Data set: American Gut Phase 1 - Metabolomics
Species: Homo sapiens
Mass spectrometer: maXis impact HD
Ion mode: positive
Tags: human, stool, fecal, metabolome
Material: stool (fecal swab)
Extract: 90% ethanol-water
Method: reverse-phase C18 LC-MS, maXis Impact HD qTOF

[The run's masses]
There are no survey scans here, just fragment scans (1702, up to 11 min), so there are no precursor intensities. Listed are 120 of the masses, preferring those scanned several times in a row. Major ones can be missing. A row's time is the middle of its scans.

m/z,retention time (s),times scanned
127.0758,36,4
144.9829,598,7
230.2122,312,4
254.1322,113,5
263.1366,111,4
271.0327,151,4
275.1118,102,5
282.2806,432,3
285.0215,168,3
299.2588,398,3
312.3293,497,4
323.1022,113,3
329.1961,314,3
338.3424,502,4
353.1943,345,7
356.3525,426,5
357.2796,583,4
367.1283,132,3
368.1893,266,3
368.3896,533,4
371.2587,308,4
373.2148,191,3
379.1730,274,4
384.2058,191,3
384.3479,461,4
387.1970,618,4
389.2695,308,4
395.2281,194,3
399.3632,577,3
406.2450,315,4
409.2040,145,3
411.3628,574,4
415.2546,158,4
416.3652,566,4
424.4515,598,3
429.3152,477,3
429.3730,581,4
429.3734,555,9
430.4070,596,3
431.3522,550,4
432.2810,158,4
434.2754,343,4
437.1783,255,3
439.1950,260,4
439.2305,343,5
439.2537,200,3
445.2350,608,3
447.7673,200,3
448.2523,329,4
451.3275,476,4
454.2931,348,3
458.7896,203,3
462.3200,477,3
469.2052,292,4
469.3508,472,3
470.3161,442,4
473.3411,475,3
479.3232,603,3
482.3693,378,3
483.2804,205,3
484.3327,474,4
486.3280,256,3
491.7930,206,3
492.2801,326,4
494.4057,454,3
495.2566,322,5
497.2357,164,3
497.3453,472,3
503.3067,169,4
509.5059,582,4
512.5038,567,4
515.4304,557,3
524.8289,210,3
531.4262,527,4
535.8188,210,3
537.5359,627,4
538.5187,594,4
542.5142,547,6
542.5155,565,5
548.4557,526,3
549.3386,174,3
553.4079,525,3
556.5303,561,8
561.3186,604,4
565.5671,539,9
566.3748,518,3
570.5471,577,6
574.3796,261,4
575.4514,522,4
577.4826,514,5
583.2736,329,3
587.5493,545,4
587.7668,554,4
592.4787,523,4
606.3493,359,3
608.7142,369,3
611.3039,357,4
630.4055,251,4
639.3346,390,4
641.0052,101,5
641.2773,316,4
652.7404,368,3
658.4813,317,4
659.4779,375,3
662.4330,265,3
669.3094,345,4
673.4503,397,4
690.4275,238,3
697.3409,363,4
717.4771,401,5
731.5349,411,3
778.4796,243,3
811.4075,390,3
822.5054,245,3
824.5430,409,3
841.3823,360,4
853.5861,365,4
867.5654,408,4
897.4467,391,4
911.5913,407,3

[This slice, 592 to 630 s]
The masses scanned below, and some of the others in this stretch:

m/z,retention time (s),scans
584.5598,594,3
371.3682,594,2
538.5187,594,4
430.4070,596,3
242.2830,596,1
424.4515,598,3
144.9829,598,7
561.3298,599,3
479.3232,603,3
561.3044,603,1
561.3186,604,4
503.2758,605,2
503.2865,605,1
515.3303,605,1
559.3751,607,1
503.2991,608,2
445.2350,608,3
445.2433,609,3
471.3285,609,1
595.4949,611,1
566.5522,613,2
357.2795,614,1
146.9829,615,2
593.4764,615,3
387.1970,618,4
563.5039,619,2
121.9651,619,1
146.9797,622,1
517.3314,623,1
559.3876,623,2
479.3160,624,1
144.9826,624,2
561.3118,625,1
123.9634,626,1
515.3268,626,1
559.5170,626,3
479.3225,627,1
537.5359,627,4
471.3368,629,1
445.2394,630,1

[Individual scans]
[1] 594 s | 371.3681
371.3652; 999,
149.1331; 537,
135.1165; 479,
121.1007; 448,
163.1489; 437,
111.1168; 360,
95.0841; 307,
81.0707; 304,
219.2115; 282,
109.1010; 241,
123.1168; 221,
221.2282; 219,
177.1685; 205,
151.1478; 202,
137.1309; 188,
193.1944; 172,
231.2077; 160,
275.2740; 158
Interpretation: Best ion formula, uncertain: C27H47+. (p = 0.87).
Peak formulas, by exact mass:
371.3652: C27H47+ precursor
275.2740: C20H35+ (C7H12 lost)
219.2115: C16H27+ (C11H20 lost)
193.1944: C14H25+ (C13H22 lost)
151.1478: C11H19+
149.1331: C11H17+
135.1165: C10H15+
123.1168: C9H15+
121.1007: C9H13+
111.1168: C8H15+
109.1010: C8H13+
81.0707: C6H9+

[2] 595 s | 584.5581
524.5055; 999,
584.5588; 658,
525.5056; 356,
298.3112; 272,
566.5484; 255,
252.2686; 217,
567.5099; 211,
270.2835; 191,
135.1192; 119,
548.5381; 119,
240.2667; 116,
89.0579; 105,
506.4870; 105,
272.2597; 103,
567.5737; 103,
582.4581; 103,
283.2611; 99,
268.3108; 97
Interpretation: Composition C36H74NO4+; not identified further. A better scan would help confirm this. (p = 0.93).
Peak formulas, by exact mass:
584.5588: C36H74NO4+ precursor
566.5484: C36H72NO3+ (H2O lost)
548.5381: C36H70NO2+ (2 H2O lost)
524.5055: C33H66NO3+ (C3H8O lost)
298.3112: C19H40NO+
283.2611: C18H35O2+
252.2686: C17H34N+
240.2667: C16H34N+

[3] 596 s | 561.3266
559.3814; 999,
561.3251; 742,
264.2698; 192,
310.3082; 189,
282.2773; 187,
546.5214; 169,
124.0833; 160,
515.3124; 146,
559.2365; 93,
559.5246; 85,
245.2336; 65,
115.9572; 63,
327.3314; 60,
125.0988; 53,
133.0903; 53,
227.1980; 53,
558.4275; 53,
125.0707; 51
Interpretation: Best ion formula, uncertain: C28H49O11+. This spectrum alone may not be enough to confirm it. Much of the strong signal is not assigned to this ion.

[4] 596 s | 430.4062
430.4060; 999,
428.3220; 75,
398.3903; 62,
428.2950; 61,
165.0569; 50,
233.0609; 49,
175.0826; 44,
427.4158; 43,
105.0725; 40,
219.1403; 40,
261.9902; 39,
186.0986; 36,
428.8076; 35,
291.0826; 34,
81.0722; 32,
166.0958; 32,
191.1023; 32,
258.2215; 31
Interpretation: Best ion formula, uncertain: C29H52NO+. A better scan would help confirm this.

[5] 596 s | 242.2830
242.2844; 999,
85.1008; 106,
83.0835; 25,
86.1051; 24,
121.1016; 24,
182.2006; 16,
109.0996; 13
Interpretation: Best ion formula, uncertain: C16H36N+. (p = 0.86). Likely class: Organonitrogen compounds.
Peak formulas, by exact mass:
242.2844: C16H36N+ precursor
85.1008: C6H13+ (C10H23N lost)

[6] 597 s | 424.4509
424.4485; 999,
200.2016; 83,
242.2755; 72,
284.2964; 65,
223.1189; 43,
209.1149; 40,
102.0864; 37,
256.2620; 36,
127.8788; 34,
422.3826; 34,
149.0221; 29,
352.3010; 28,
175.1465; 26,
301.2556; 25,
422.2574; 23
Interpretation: Best ion formula, uncertain: C28H58NO+.

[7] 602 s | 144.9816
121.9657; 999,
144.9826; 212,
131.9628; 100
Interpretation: Best ion formula, uncertain: C2H7ClO3P+. Much of the strong signal is not assigned to this ion.

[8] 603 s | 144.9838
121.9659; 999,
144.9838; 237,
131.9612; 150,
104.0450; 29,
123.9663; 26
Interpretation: Best ion formula, uncertain: C5H2N2NaS+. A better scan would help confirm this. Much of the strong signal is not assigned to this ion.

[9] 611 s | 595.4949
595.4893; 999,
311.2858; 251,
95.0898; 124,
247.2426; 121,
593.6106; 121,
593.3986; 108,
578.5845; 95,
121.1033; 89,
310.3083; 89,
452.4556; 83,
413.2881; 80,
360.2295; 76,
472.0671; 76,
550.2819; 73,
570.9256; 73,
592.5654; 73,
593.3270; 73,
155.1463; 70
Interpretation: Best ion formula, uncertain: C36H67O6+. A better scan would help confirm this.

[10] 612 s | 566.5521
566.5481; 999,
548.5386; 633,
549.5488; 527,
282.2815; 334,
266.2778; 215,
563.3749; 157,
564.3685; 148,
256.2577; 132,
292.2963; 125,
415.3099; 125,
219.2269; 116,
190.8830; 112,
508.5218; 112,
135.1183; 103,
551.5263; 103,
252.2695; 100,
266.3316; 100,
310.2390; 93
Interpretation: Best ion formula, uncertain: C36H72NO3+.

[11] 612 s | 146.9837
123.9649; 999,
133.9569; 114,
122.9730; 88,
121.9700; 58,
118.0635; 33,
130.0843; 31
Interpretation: Likely inorganic or metal-containing ion. (p = 0.80)

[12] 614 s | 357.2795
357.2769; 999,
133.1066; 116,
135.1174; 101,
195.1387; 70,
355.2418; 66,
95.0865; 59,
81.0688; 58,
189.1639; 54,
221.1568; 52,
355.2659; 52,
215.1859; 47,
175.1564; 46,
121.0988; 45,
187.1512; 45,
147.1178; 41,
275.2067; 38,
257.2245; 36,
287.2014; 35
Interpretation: Best ion formula, uncertain: C24H37O2+.

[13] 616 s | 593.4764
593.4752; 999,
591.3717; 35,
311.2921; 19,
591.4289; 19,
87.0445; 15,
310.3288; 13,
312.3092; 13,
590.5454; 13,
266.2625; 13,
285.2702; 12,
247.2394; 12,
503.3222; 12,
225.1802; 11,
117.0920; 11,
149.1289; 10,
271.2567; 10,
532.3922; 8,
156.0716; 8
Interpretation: Best ion formula, uncertain: C36H65O6+. A better scan would help confirm this.

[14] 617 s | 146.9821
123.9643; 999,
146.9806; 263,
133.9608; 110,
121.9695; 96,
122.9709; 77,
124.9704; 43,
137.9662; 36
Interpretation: Likely inorganic or metal-containing ion. (p = 0.80)

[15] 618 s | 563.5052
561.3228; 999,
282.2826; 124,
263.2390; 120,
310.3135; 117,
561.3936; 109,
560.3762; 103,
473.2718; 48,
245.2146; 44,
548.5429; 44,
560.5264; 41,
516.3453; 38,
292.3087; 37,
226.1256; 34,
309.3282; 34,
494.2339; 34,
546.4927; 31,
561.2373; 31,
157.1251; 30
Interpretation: Composition C36H67O4+; not identified further. A better scan would help confirm this. Much of the strong signal is not assigned to this ion.

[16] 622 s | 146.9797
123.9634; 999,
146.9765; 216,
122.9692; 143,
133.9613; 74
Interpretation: Likely inorganic or metal-containing ion. (p = 0.80)

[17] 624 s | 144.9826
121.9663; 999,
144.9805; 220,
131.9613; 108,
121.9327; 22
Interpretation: Likely inorganic or metal-containing ion. (p = 0.80)

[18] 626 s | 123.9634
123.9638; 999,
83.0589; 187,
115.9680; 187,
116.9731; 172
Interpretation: Likely inorganic or metal-containing ion. A better scan would help confirm this. (p = 0.70)

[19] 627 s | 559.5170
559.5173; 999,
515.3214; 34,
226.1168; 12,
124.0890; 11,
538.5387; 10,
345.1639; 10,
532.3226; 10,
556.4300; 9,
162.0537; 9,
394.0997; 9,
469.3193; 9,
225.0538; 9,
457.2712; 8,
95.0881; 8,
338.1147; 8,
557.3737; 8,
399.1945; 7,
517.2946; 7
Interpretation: Best ion formula, uncertain: C34H68N2NaO2+. Another ion of the same compound would help confirm this.

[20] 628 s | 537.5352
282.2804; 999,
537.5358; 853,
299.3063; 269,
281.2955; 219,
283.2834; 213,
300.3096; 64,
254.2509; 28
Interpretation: Composition C34H69N2O2+; not identified further. A better scan would help confirm this.

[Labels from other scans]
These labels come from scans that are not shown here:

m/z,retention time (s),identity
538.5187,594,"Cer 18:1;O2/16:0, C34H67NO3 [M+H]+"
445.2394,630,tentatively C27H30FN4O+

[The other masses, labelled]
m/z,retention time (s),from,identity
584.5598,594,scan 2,probably C36H74NO4+
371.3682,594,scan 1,tentatively C27H47+
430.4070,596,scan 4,tentatively C29H52NO+
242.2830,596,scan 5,tentatively C16H36N+
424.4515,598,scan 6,tentatively C28H58NO+
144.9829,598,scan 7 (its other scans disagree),tentatively C2H7ClO3P+ (the spectrum may be mixed)
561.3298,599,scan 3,tentatively C28H49O11+ (the spectrum may be mixed)
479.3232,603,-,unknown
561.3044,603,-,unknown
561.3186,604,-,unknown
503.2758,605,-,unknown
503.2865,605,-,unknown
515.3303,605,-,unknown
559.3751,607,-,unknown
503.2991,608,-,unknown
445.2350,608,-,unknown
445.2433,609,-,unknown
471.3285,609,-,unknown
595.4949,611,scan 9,tentatively C36H67O6+
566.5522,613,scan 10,tentatively C36H72NO3+
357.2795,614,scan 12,tentatively C24H37O2+
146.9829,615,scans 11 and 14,probably an inorganic or metal-containing ion
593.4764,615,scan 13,tentatively C36H65O6+
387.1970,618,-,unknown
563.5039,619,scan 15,probably C36H67O4+ (the spectrum may be mixed)
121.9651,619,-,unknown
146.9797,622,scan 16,probably an inorganic or metal-containing ion
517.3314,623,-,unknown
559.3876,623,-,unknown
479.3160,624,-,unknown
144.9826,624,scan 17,probably an inorganic or metal-containing ion
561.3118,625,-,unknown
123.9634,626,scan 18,probably an inorganic or metal-containing ion
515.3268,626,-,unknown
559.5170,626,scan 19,tentatively C34H68N2NaO2+
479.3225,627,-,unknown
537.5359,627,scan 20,probably C34H69N2O2+
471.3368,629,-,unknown